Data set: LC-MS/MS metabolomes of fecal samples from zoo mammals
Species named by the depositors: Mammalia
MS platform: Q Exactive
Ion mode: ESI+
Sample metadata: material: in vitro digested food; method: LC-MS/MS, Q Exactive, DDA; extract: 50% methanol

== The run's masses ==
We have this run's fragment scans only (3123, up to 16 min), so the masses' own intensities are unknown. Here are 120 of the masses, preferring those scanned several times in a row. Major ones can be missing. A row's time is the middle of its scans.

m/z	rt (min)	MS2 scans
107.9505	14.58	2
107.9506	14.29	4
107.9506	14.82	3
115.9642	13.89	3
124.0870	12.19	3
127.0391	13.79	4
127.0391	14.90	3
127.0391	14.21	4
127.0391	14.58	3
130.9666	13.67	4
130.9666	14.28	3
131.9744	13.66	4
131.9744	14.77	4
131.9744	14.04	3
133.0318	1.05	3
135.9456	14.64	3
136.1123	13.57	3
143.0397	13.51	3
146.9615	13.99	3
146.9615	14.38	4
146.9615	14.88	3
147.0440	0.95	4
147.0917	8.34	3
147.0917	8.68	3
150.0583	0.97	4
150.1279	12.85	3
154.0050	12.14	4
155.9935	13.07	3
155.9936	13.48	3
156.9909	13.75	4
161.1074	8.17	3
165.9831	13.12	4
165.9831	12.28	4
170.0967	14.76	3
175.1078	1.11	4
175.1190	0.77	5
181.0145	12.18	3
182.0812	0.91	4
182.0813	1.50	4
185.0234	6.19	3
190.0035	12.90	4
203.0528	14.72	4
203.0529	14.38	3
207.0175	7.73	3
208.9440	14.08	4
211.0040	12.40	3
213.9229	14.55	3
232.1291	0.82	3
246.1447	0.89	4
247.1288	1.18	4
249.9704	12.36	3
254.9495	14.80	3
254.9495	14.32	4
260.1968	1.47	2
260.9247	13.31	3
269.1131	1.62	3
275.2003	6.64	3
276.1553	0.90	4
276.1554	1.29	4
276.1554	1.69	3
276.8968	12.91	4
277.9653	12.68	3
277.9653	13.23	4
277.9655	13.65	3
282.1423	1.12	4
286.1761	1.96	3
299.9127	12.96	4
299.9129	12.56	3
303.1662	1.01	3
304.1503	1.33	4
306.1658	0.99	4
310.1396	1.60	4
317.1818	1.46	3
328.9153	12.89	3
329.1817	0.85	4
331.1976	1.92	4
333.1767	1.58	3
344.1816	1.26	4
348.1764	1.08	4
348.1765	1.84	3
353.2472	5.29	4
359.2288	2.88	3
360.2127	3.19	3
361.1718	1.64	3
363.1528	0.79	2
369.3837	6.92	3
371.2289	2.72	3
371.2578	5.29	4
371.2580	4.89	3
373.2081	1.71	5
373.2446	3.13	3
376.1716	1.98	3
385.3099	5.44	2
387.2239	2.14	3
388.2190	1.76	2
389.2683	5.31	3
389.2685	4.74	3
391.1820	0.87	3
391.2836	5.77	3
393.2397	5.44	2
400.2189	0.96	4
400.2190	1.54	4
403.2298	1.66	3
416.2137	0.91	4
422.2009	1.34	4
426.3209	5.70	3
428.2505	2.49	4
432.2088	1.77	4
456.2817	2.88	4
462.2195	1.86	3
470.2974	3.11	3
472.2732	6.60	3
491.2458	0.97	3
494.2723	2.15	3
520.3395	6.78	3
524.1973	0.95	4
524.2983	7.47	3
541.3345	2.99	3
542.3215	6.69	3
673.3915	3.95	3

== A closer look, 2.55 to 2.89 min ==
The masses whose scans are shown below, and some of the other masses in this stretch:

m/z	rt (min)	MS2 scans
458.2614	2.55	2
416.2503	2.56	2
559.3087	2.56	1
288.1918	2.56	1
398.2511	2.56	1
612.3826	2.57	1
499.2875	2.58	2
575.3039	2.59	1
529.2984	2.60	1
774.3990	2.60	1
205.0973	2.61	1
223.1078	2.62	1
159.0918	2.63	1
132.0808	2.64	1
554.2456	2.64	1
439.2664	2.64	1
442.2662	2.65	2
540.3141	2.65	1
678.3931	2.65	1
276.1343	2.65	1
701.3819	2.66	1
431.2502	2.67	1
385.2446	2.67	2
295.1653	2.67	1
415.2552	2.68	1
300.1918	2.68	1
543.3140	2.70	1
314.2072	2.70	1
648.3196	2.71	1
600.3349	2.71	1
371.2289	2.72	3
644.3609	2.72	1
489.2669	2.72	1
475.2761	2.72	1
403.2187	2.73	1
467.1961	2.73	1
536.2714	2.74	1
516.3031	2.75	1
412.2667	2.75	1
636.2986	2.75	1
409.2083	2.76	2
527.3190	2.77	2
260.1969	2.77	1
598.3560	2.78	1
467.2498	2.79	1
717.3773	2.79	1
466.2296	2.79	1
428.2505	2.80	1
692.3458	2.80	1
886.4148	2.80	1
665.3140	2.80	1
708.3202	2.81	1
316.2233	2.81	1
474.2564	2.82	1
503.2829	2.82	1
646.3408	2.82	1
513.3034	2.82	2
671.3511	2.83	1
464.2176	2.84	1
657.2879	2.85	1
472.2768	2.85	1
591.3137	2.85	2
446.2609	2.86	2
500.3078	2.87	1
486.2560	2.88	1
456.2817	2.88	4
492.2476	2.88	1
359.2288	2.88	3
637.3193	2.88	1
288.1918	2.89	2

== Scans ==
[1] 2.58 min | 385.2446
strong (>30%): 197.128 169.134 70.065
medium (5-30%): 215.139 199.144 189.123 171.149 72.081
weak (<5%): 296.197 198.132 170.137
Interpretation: C18H33N4O5+; most likely C18H32N4O5 as [M+H]+. No structure assigned. (p = 0.98).
Peak assignments:
  296.197 = C15H26N3O3+
  215.139 = C10H19N2O3+
  199.144 = C10H19N2O2+
  197.128 = C10H17N2O2+
  189.123 = C8H17N2O3+
  171.149 = C9H19N2O+
  169.134 = C9H17N2O+
  72.081 = C4H10N+
  70.065 = C4H8N+

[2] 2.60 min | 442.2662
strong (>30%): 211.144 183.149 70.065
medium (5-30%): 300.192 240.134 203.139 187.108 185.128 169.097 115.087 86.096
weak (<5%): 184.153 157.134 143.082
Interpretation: C20H36N5O6+; most likely C20H35N5O6 as [M+H]+. No structure assigned. (p = 0.94).
Peak assignments:
  300.192 = C14H26N3O4+
  240.134 = C11H18N3O3+
  211.144 = C11H19N2O2+
  203.139 = C9H19N2O3+
  187.108 = C8H15N2O3+
  185.128 = C9H17N2O2+
  183.149 = C10H19N2O+
  169.097 = C8H13N2O2+
  157.134 = C8H17N2O+
  143.082 = C6H11N2O2+
  115.087 = C5H11N2O+
  86.096 = C5H12N+
  70.065 = C4H8N+

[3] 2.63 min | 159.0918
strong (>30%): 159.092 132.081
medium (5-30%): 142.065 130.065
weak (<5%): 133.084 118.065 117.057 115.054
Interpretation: Ion formula C10H11N2+; adduct and structure open. (p = 1.00).
Peak assignments:
  159.092 = C10H11N2+ (precursor)
  142.065 = C10H8N+
  132.081 = C9H10N+
  130.065 = C9H8N+
  118.065 = C8H8N+

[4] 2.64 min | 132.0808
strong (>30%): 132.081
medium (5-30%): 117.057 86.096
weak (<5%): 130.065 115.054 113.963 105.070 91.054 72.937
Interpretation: Ion formula C9H10N+; adduct and structure open. (p = 1.00).
Peak assignments:
  132.081 = C9H10N+ (precursor)
  117.057 = C8H7N+•
  115.054 = C9H7+
  105.070 = C8H9+
  91.054 = C7H7+

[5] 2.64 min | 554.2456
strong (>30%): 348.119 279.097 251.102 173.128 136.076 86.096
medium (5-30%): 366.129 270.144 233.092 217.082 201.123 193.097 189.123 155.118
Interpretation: C24H36N5O10+; most likely C24H35N5O10 as [M+H]+. No structure assigned. (p = 0.82).
Possible structures for C24H35N5O10 [M+H]+ (probability):
  CC(C)CC(NC(=O)C(CO)NC(=O)CNC(=O)C(Cc1ccc(O)cc1)NC(=O)C(N)CC(=O)O)C(=O)O (in silico): 0.09
  CCC(C)C(NC(=O)C(N)Cc1ccc(O)cc1)C(=O)NCC(=O)NC(CO)C(=O)NC(CC(=O)O)C(=O)O: 0.05
  none of these: 0.86
Peak assignments:
  366.129 = C16H20N3O7+
  348.119 = C16H18N3O6+
  279.097 = C13H15N2O5+
  270.144 = C12H20N3O4+
  251.102 = C12H15N2O4+
  233.092 = C12H13N2O3+
  217.082 = C8H13N2O5+
  201.123 = C9H17N2O3+
  193.097 = C10H13N2O2+
  189.123 = C8H17N2O3+
  173.128 = C8H17N2O2+
  155.118 = C8H15N2O+
  136.076 = C8H10NO+
  86.096 = C5H12N+

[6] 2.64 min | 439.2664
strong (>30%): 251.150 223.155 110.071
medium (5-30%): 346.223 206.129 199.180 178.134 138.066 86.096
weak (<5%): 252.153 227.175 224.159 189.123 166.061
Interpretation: C20H35N6O5+; most likely C20H34N6O5 as [M+H]+. No structure assigned. (p = 1.00).
Peak assignments:
  346.223 = C18H28N5O2+
  251.150 = C12H19N4O2+
  227.175 = C12H23N2O2+
  223.155 = C11H19N4O+
  206.129 = C11H16N3O+
  199.180 = C11H23N2O+
  178.134 = C10H16N3+
  138.066 = C6H8N3O+
  110.071 = C5H8N3+
  86.096 = C5H12N+

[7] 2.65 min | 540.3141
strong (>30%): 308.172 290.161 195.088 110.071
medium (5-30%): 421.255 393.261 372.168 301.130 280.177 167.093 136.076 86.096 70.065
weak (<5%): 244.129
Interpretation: C24H42N7O7+; most likely C24H41N7O7 as [M+H]+. No structure assigned. (p = 0.78).
Possible structures for C24H41N7O7 [M+H]+ (probability):
  CCC(C)C(NC(=O)CNC(=O)C(N)Cc1cnc[nH]1)C(=O)NC(C(=O)NC(CC(C)C)C(=O)O)C(C)O (in silico): 0.10
  CCC(C)C(N)C(=O)NCC(=O)NC(Cc1cnc[nH]1)C(=O)NC(CC(C)C)C(=O)NC(C(=O)O)C(C)O (in silico): 0.05
  none of these: 0.85
Peak assignments:
  421.255 = C20H33N6O4+
  393.261 = C19H33N6O3+
  308.172 = C14H22N5O3+
  290.161 = C14H20N5O2+
  280.177 = C13H22N5O2+
  244.129 = C10H18N3O4+
  195.088 = C8H11N4O2+
  167.093 = C7H11N4O+
  136.076 = C8H10NO+
  110.071 = C5H8N3+
  86.096 = C5H12N+
  70.065 = C4H8N+

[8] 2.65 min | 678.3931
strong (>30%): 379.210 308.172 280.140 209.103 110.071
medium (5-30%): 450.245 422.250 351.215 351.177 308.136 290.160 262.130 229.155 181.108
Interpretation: C31H52N9O8+; most likely C31H51N9O8 as [M+H]+. No structure assigned. (p = 0.74).
Peak assignments:
  450.245 = C20H32N7O5+
  351.215 = C18H29N3O4+•
  351.177 = C15H23N6O4+
  308.172 = C14H22N5O3+
  280.140 = C12H18N5O3+
  262.130 = C12H16N5O2+
  229.155 = C11H21N2O3+
  209.103 = C9H13N4O2+
  181.108 = C8H13N4O+
  110.071 = C5H8N3+

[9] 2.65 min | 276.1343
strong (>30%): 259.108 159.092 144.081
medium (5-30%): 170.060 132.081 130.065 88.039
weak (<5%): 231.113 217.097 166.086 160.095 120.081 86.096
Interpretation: Likely tryptophylalanine, CC(NC(=O)C(N)Cc1c[nH]c2ccccc12)C(=O)O or a close isomer (C14H17N3O3, [M+H]+). (p = 0.75).
Peak assignments:
  259.108 = C14H15N2O3+
  170.060 = C11H8NO+
  159.092 = C10H11N2+
  144.081 = C10H10N+
  132.081 = C9H10N+
  130.065 = C9H8N+
  120.081 = C8H10N+
  88.039 = C3H6NO2+

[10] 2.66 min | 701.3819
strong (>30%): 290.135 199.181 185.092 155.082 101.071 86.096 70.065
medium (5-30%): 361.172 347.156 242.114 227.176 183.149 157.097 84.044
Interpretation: Formula candidates: C39H50FN6O5+ 0.47. Small ions: 157.097 C7H13N2O2+, 155.082 C7H11N2O2+, 101.071 C4H9N2O+, 86.096 C5H12N+, 84.044 C4H6NO+, 70.065 C4H8N+.

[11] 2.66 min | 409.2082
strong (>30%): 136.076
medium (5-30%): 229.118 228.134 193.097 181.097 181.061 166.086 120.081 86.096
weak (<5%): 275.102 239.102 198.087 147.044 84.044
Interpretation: C19H29N4O6+; most likely C19H28N4O6 as [M+H]+. No structure assigned. (p = 0.97).
Possible structures for C19H28N4O6 [M+H]+ (probability):
  Tyr-Gln-Val, CC(C)C(NC(=O)C(CCC(N)=O)NC(=O)C(N)Cc1ccc(O)cc1)C(=O)O: 0.50
  none of these: 0.50
Peak assignments:
  275.102 = C14H15N2O4+
  239.102 = C11H15N2O4+
  229.118 = C10H17N2O4+
  228.134 = C10H18N3O3+
  198.087 = C8H12N3O3+
  193.097 = C10H13N2O2+
  181.097 = C9H13N2O2+
  181.061 = C8H9N2O3+
  166.086 = C9H12NO2+
  147.044 = C9H7O2+
  136.076 = C8H10NO+
  120.081 = C8H10N+
  86.096 = C5H12N+

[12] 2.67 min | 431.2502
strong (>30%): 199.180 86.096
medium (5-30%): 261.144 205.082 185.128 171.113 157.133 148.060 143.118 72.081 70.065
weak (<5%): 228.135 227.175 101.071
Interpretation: C19H35N4O7+; most likely C19H34N4O7 as [M+H]+. No structure assigned. (p = 0.94). Likely class: Polypeptides.
Peak assignments:
  261.144 = C11H21N2O5+
  227.175 = C12H23N2O2+
  205.082 = C7H13N2O5+
  199.180 = C11H23N2O+
  185.128 = C9H17N2O2+
  171.113 = C8H15N2O2+
  157.133 = C8H17N2O+
  148.060 = C5H10NO4+
  143.118 = C7H15N2O+
  86.096 = C5H12N+
  72.081 = C4H10N+
  70.065 = C4H8N+

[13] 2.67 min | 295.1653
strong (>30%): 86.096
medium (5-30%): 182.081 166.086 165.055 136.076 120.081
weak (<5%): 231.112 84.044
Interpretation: Tentatively H-Leu-Tyr-OH, CC(C)CC(N)C(=O)NC(Cc1ccc(O)cc1)C(=O)O or a related isomer (C15H22N2O4, [M+H]+). (p = 0.55).
Peak assignments:
  182.081 = C9H12NO3+
  166.086 = C9H12NO2+
  165.055 = C9H9O3+
  136.076 = C8H10NO+
  120.081 = C8H10N+
  86.096 = C5H12N+

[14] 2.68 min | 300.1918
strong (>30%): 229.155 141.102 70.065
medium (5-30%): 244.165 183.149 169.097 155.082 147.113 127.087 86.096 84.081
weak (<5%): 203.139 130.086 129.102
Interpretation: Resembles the [M+H]+ spectrum of diprotin A (CCC(C)C(N)C(=O)N1CCCC1C(=O)NC(C(=O)O)C(C)CC, m/z 342.2387); the precursor differs by -C3H6. Ion C14H26N3O4+, neutral C14H25N3O4. Treat the relationship as a lead only.
Peak assignments:
  229.155 = C11H21N2O3+
  183.149 = C10H19N2O+
  169.097 = C8H13N2O2+
  141.102 = C7H13N2O+
  129.102 = C6H13N2O+
  86.096 = C5H12N+
  84.081 = C5H10N+
  70.065 = C4H8N+

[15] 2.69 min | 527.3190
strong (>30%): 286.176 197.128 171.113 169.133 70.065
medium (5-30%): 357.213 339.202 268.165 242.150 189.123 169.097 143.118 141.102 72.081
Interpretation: C24H43N6O7+; most likely C24H42N6O7 as [M+H]+. No structure assigned. (p = 0.95).
Peak assignments:
  357.213 = C16H29N4O5+
  339.202 = C16H27N4O4+
  286.176 = C13H24N3O4+
  268.165 = C13H22N3O3+
  242.150 = C11H20N3O3+
  197.128 = C10H17N2O2+
  189.123 = C8H17N2O3+
  171.113 = C8H15N2O2+
  169.133 = C9H17N2O+
  169.097 = C8H13N2O2+
  143.118 = C7H15N2O+
  141.102 = C7H13N2O+
  72.081 = C4H10N+
  70.065 = C4H8N+

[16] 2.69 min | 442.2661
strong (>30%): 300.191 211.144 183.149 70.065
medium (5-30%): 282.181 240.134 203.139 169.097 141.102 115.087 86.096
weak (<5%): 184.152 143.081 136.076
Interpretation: C20H36N5O6+; most likely C20H35N5O6 as [M+H]+. No structure assigned. (p = 0.93).
Peak assignments:
  300.191 = C14H26N3O4+
  282.181 = C14H24N3O3+
  240.134 = C11H18N3O3+
  211.144 = C11H19N2O2+
  203.139 = C9H19N2O3+
  183.149 = C10H19N2O+
  169.097 = C8H13N2O2+
  143.081 = C6H11N2O2+
  141.102 = C7H13N2O+
  136.076 = C8H10NO+
  115.087 = C5H11N2O+
  86.096 = C5H12N+
  70.065 = C4H8N+

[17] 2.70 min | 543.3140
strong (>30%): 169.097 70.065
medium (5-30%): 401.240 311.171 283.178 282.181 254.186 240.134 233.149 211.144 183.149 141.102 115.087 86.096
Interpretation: Tentative composition C24H43N6O8+. (p = 0.78).
Peak assignments:
  401.240 = C18H33N4O6+
  282.181 = C14H24N3O3+
  254.186 = C13H24N3O2+
  240.134 = C11H18N3O3+
  233.149 = C10H21N2O4+
  211.144 = C11H19N2O2+
  183.149 = C10H19N2O+
  169.097 = C8H13N2O2+
  141.102 = C7H13N2O+
  115.087 = C5H11N2O+
  86.096 = C5H12N+
  70.065 = C4H8N+

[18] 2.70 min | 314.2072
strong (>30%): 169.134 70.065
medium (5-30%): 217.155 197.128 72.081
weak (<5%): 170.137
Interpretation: Likely Pro-Val-Val, CC(C)C(NC(=O)C(NC(=O)C1CCCN1)C(C)C)C(=O)O or a close isomer (C15H27N3O4, [M+H]+). (p = 0.75). Likely class: Polypeptides.
Peak assignments:
  217.155 = C10H21N2O3+
  197.128 = C10H17N2O2+
  169.134 = C9H17N2O+
  72.081 = C4H10N+
  70.065 = C4H8N+

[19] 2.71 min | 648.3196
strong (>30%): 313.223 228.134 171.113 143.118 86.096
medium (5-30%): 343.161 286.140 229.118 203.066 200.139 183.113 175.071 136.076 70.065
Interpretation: Ion formula C26H46N7O12+; adduct and structure open. (p = 0.99).
Peak assignments:
  343.161 = C14H23N4O6+
  313.223 = C15H29N4O3+
  286.140 = C12H20N3O5+
  229.118 = C10H17N2O4+
  228.134 = C10H18N3O3+
  203.066 = C7H11N2O5+
  200.139 = C9H18N3O2+
  183.113 = C9H15N2O2+
  175.071 = C6H11N2O4+
  171.113 = C8H15N2O2+
  143.118 = C7H15N2O+
  136.076 = C8H10NO+
  86.096 = C5H12N+
  70.065 = C4H8N+

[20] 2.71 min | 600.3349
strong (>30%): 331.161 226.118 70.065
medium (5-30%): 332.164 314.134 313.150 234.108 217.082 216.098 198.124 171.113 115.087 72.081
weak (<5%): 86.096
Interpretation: C26H46N7O9+; most likely C26H45N7O9 as [M+H]+. No structure assigned. (p = 0.96).
Peak assignments:
  331.161 = C13H23N4O6+
  314.134 = C13H20N3O6+
  313.150 = C13H21N4O5+
  234.108 = C8H16N3O5+
  226.118 = C10H16N3O3+
  217.082 = C8H13N2O5+
  216.098 = C8H14N3O4+
  198.124 = C9H16N3O2+
  171.113 = C8H15N2O2+
  115.087 = C5H11N2O+
  86.096 = C5H12N+
  72.081 = C4H10N+
  70.065 = C4H8N+

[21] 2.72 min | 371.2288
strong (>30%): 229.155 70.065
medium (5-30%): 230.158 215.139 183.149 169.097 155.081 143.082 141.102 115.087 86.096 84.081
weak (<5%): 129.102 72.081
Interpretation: C17H31N4O5+; most likely C17H30N4O5 as [M+H]+. No structure assigned. (p = 0.98). Likely class: Polypeptides.
Possible structures for C17H30N4O5 [M+H]+ (probability):
  CCC(C)C(NC(=O)C1CCCN1C(=O)C(C)NC(=O)C(C)N)C(=O)O: 0.13
  CC(C)CC(NC(=O)C1CCCN1C(=O)C(C)NC(=O)C(C)N)C(=O)O: 0.04
  none of these: 0.83
Peak assignments:
  229.155 = C11H21N2O3+
  215.139 = C10H19N2O3+
  183.149 = C10H19N2O+
  169.097 = C8H13N2O2+
  155.081 = C7H11N2O2+
  143.082 = C6H11N2O2+
  141.102 = C7H13N2O+
  115.087 = C5H11N2O+
  86.096 = C5H12N+
  84.081 = C5H10N+
  70.065 = C4H8N+

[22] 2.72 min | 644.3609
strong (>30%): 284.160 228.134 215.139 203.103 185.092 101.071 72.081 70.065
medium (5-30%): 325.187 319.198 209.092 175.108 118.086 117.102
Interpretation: Tentative composition C28H50N7O10+. (p = 0.58).
Possible structures for C28H49N7O10 [M+H]+ (probability):
  CC(N)C(=O)NC(CCCCN)C(=O)NC(CCC(=O)O)C(=O)NC(C(=O)N1CCCC1C(=O)NC(C(=O)O)C(C)C)C(C)O: 0.32
  none of these: 0.68
Peak assignments:
  325.187 = C15H25N4O4+
  319.198 = C13H27N4O5+
  284.160 = C13H22N3O4+
  228.134 = C10H18N3O3+
  215.139 = C10H19N2O3+
  209.092 = C10H13N2O3+
  203.103 = C8H15N2O4+
  185.092 = C8H13N2O3+
  175.108 = C7H15N2O3+
  118.086 = C5H12NO2+
  117.102 = C5H13N2O+
  101.071 = C4H9N2O+
  72.081 = C4H10N+
  70.065 = C4H8N+

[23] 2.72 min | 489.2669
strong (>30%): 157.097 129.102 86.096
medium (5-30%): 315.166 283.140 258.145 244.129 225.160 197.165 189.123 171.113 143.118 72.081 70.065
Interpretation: Small ions: 171.113 C8H15N2O2+, 157.097 C7H13N2O2+, 143.118 C7H15N2O+, 129.102 C6H13N2O+, 86.096 C5H12N+, 72.081 C4H10N+, 70.065 C4H8N+.

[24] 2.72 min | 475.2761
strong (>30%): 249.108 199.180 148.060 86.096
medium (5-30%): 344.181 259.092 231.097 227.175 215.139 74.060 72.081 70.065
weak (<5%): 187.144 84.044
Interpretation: C21H39N4O8+; most likely C21H38N4O8 as [M+H]+. No structure assigned. (p = 0.99).
Possible structures for C21H38N4O8 [M+H]+ (probability):
  CCC(C)C(N)C(=O)NC(CC(C)C)C(=O)NC(C(=O)NC(CCC(=O)O)C(=O)O)C(C)O: 0.14
  CCC(C)C(N)C(=O)NC(C(=O)NC(C(=O)NC(CCC(=O)O)C(=O)O)C(C)O)C(C)CC (in silico): 0.08
  CCC(C)C(NC(=O)C(N)CC(C)C)C(=O)NC(C(=O)NC(CCC(=O)O)C(=O)O)C(C)O (in silico): 0.03
  none of these: 0.75
Peak assignments:
  344.181 = C15H26N3O6+
  259.092 = C10H15N2O6+
  249.108 = C9H17N2O6+
  231.097 = C9H15N2O5+
  227.175 = C12H23N2O2+
  215.139 = C10H19N2O3+
  199.180 = C11H23N2O+
  187.144 = C9H19N2O2+
  148.060 = C5H10NO4+
  86.096 = C5H12N+
  84.044 = C4H6NO+
  74.060 = C3H8NO+
  72.081 = C4H10N+
  70.065 = C4H8N+

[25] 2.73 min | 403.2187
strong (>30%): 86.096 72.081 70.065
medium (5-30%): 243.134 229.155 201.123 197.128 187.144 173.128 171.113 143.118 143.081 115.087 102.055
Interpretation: C17H31N4O7+; most likely C17H30N4O7 as [M+H]+. No structure assigned. This scan alone may not settle the call. (p = 0.72).
Peak assignments:
  243.134 = C11H19N2O4+
  229.155 = C11H21N2O3+
  201.123 = C9H17N2O3+
  197.128 = C10H17N2O2+
  187.144 = C9H19N2O2+
  173.128 = C8H17N2O2+
  171.113 = C8H15N2O2+
  143.118 = C7H15N2O+
  143.081 = C6H11N2O2+
  115.087 = C5H11N2O+
  102.055 = C4H8NO2+
  86.096 = C5H12N+
  72.081 = C4H10N+
  70.065 = C4H8N+

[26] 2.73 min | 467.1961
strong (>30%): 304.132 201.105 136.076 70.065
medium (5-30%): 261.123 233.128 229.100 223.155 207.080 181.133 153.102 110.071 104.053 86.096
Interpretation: C21H31N4O6S+; most likely C21H30N4O6S as [M+H]+. No structure assigned. (p = 0.83).
Possible structures for C21H30N4O6S [M+H]+ (probability):
  CSCCC(NC(=O)C1CCCN1C(=O)C(N)Cc1ccc(O)cc1)C(=O)NCC(=O)O (in silico): 0.11
  CSCCC(N)C(=O)N1CCCC1C(=O)NC(Cc1ccc(O)cc1)C(=O)NCC(=O)O (in silico): 0.03
  none of these: 0.86
Peak assignments:
  261.123 = C14H17N2O3+
  233.128 = C13H17N2O2+
  223.155 = C11H19N4O+
  201.105 = C9H17N2OS+
  181.133 = C10H17N2O+
  153.102 = C8H13N2O+
  136.076 = C8H10NO+
  110.071 = C5H8N3+
  104.053 = C4H10NS+
  86.096 = C5H12N+
  70.065 = C4H8N+

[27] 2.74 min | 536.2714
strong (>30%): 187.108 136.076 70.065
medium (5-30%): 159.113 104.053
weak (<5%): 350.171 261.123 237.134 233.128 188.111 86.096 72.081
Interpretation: C25H38N5O8+; most likely C25H37N5O8 as [M+H]+. No structure assigned. (p = 0.73).
Possible structures for C25H37N5O8 [M+H]+ (probability):
  CC(NC(=O)C1CCCN1C(=O)C(Cc1ccc(O)cc1)NC(=O)C(NC(=O)C(N)CO)C(C)C)C(=O)O (in silico): 0.08
  CC(NC(=O)C1CCCN1C(=O)C(CCCCNCC(=O)O)NC(=O)C(N)Cc1ccc(O)cc1)C(=O)O (in silico): 0.06
  CC(NC(=O)C1CCCN1C(=O)C(Cc1ccc(O)cc1)NC(=O)C(CO)NC(=O)C(N)C(C)C)C(=O)O (in silico): 0.03
  none of these: 0.83
Peak assignments:
  350.171 = C17H24N3O5+
  233.128 = C13H17N2O2+
  187.108 = C8H15N2O3+
  159.113 = C7H15N2O2+
  136.076 = C8H10NO+
  70.065 = C4H8N+

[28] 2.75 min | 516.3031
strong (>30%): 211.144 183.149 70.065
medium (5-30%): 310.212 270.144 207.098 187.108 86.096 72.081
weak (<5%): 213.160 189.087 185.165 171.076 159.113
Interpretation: C23H42N5O8+; most likely C23H41N5O8 as [M+H]+. No structure assigned. (p = 0.87).
Peak assignments:
  310.212 = C16H28N3O3+
  270.144 = C12H20N3O4+
  211.144 = C11H19N2O2+
  207.098 = C7H15N2O5+
  187.108 = C8H15N2O3+
  185.165 = C10H21N2O+
  183.149 = C10H19N2O+
  171.076 = C7H11N2O3+
  159.113 = C7H15N2O2+
  86.096 = C5H12N+
  72.081 = C4H10N+
  70.065 = C4H8N+

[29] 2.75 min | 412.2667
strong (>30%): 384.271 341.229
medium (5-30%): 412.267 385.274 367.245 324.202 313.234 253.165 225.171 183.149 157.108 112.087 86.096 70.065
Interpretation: Losses from the precursor: CO to 384.271. Small ions: 157.108 C6H13N4O+, 112.087 C5H10N3+, 86.096 C5H12N+, 70.065 C4H8N+.

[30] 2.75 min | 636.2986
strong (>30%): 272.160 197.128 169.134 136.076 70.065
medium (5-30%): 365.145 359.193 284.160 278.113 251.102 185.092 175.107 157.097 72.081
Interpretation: C28H42N7O10+; most likely C28H41N7O10 as [M+H]+. No structure assigned. (p = 0.80).
Possible structures for C28H41N7O10 [M+H]+ (probability):
  CC(C)C(NC(=O)C1CCCN1)C(=O)NC(CO)C(=O)NC(CC(N)=O)C(=O)NC(Cc1ccc(O)cc1)C(=O)NCC(=O)O (in silico): 0.11
  none of these: 0.89
Peak assignments:
  359.193 = C15H27N4O6+
  284.160 = C13H22N3O4+
  278.113 = C13H16N3O4+
  272.160 = C12H22N3O4+
  251.102 = C12H15N2O4+
  197.128 = C10H17N2O2+
  185.092 = C8H13N2O3+
  175.107 = C7H15N2O3+
  169.134 = C9H17N2O+
  157.097 = C7H13N2O2+
  136.076 = C8H10NO+
  72.081 = C4H10N+
  70.065 = C4H8N+

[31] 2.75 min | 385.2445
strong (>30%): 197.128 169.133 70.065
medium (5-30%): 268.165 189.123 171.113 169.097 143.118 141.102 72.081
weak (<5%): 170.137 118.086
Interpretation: C18H33N4O5+; most likely C18H32N4O5 as [M+H]+. No structure assigned. (p = 0.97).
Peak assignments:
  268.165 = C13H22N3O3+
  197.128 = C10H17N2O2+
  189.123 = C8H17N2O3+
  171.113 = C8H15N2O2+
  169.133 = C9H17N2O+
  169.097 = C8H13N2O2+
  143.118 = C7H15N2O+
  141.102 = C7H13N2O+
  72.081 = C4H10N+
  70.065 = C4H8N+

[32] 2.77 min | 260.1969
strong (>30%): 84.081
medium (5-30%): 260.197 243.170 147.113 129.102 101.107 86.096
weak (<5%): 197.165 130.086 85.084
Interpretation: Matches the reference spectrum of H-Lys-Leu-OH. Formula C12H25N3O3, ion [M+H]+, structure CC(C)CC(NC(=O)C(N)CCCCN)C(=O)O. A positional isomer or stereoisomer could give the same spectrum.
Peak assignments:
  260.197 = C12H26N3O3+ (precursor)
  243.170 = C12H23N2O3+
  197.165 = C11H21N2O+
  147.113 = C6H15N2O2+
  130.086 = C6H12NO2+
  129.102 = C6H13N2O+
  101.107 = C5H13N2+
  86.096 = C5H12N+
  84.081 = C5H10N+

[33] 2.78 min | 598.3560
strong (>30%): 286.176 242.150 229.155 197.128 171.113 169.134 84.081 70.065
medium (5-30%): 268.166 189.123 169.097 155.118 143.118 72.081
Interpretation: Tentative composition C27H48N7O8+. (p = 0.53).
Peak assignments:
  286.176 = C13H24N3O4+
  268.166 = C13H22N3O3+
  242.150 = C11H20N3O3+
  229.155 = C11H21N2O3+
  197.128 = C10H17N2O2+
  189.123 = C8H17N2O3+
  171.113 = C8H15N2O2+
  169.134 = C9H17N2O+
  169.097 = C8H13N2O2+
  155.118 = C8H15N2O+
  143.118 = C7H15N2O+
  84.081 = C5H10N+
  72.081 = C4H10N+
  70.065 = C4H8N+

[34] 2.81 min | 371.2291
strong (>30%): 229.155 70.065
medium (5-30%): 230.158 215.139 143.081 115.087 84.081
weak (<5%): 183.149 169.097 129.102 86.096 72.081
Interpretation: C17H31N4O5+; most likely C17H30N4O5 as [M+H]+. No structure assigned. (p = 0.99).
Possible structures for C17H30N4O5 [M+H]+ (probability):
  CCC(C)C(NC(=O)C1CCCN1C(=O)C(C)NC(=O)C(C)N)C(=O)O: 0.13
  CC(C)CC(NC(=O)C1CCCN1C(=O)C(C)NC(=O)C(C)N)C(=O)O: 0.04
  none of these: 0.83
Peak assignments:
  229.155 = C11H21N2O3+
  215.139 = C10H19N2O3+
  143.081 = C6H11N2O2+
  115.087 = C5H11N2O+
  84.081 = C5H10N+
  70.065 = C4H8N+

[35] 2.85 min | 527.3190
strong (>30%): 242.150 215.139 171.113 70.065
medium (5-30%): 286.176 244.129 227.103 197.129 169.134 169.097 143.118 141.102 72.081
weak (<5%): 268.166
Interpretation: Tentative composition C24H43N6O7+. (p = 0.78).
Peak assignments:
  286.176 = C13H24N3O4+
  268.166 = C13H22N3O3+
  244.129 = C10H18N3O4+
  242.150 = C11H20N3O3+
  227.103 = C10H15N2O4+
  215.139 = C10H19N2O3+
  197.129 = C10H17N2O2+
  171.113 = C8H15N2O2+
  169.134 = C9H17N2O+
  169.097 = C8H13N2O2+
  143.118 = C7H15N2O+
  141.102 = C7H13N2O+
  72.081 = C4H10N+
  70.065 = C4H8N+

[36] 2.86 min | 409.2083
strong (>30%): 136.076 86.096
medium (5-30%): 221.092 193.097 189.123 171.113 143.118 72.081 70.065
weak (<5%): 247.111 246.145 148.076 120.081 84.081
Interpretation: C19H29N4O6+; most likely C19H28N4O6 as [M+H]+. No structure assigned. (p = 0.99).
Peak assignments:
  221.092 = C11H13N2O3+
  193.097 = C10H13N2O2+
  189.123 = C8H17N2O3+
  171.113 = C8H15N2O2+
  148.076 = C9H10NO+
  143.118 = C7H15N2O+
  136.076 = C8H10NO+
  86.096 = C5H12N+
  72.081 = C4H10N+
  70.065 = C4H8N+

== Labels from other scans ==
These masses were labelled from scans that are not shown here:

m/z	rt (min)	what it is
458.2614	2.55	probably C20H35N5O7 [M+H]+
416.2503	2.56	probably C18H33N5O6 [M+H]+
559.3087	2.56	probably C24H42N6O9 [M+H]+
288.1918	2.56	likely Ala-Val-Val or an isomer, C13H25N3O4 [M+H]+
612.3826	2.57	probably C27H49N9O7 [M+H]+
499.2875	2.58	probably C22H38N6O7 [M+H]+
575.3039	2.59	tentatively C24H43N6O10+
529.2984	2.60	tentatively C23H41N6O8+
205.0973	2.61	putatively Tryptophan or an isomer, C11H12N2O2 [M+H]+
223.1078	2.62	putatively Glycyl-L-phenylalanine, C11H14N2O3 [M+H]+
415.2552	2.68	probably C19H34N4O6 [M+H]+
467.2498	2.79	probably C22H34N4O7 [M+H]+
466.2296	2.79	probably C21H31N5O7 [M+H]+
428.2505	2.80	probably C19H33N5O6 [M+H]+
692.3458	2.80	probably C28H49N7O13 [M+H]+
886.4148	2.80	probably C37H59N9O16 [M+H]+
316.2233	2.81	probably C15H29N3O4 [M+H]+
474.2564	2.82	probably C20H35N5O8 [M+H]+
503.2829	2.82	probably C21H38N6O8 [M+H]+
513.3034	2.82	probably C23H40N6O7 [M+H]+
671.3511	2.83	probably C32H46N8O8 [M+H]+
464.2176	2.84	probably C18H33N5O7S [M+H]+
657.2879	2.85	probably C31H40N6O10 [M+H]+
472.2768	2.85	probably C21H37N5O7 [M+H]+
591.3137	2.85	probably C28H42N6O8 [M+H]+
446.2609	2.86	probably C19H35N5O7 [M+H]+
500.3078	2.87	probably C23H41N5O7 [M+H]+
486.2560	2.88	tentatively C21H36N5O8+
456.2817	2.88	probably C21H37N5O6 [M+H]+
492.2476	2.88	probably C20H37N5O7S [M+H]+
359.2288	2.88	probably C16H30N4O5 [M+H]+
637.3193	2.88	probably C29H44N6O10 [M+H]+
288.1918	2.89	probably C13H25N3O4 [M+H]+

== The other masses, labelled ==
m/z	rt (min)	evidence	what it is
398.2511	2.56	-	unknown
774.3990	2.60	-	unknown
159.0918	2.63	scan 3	C10H11N2+
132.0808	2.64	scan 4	C9H10N+
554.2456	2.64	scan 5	probably C24H35N5O10 [M+H]+
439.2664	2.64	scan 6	probably C20H34N6O5 [M+H]+
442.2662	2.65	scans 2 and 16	probably C20H35N5O6 [M+H]+
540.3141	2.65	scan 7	probably C24H41N7O7 [M+H]+
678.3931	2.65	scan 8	probably C31H51N9O8 [M+H]+
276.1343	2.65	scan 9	likely tryptophylalanine or an isomer, C14H17N3O3 [M+H]+
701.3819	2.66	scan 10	unknown
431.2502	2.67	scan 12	probably C19H34N4O7 [M+H]+
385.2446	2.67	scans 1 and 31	probably C18H32N4O5 [M+H]+
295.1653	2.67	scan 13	tentatively H-Leu-Tyr-OH or an isomer, C15H22N2O4 [M+H]+
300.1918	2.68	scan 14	probably C14H25N3O4 [M+H]+
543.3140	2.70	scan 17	tentatively C24H43N6O8+
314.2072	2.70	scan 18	likely Pro-Val-Val or an isomer, C15H27N3O4 [M+H]+
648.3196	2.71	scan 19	C26H46N7O12+
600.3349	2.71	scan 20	probably C26H45N7O9 [M+H]+
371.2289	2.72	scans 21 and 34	probably C17H30N4O5 [M+H]+
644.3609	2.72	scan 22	tentatively C28H50N7O10+
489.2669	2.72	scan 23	unknown
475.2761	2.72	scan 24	probably C21H38N4O8 [M+H]+
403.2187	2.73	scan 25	probably C17H30N4O7 [M+H]+
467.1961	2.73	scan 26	probably C21H30N4O6S [M+H]+
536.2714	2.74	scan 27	probably C25H37N5O8 [M+H]+
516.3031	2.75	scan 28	probably C23H41N5O8 [M+H]+
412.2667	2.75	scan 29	unknown
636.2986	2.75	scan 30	probably C28H41N7O10 [M+H]+
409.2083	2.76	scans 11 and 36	probably C19H28N4O6 [M+H]+
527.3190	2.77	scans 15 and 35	probably C24H42N6O7 [M+H]+
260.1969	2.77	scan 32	putatively H-Lys-Leu-OH or an isomer, C12H25N3O3 [M+H]+
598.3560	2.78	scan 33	tentatively C27H48N7O8+
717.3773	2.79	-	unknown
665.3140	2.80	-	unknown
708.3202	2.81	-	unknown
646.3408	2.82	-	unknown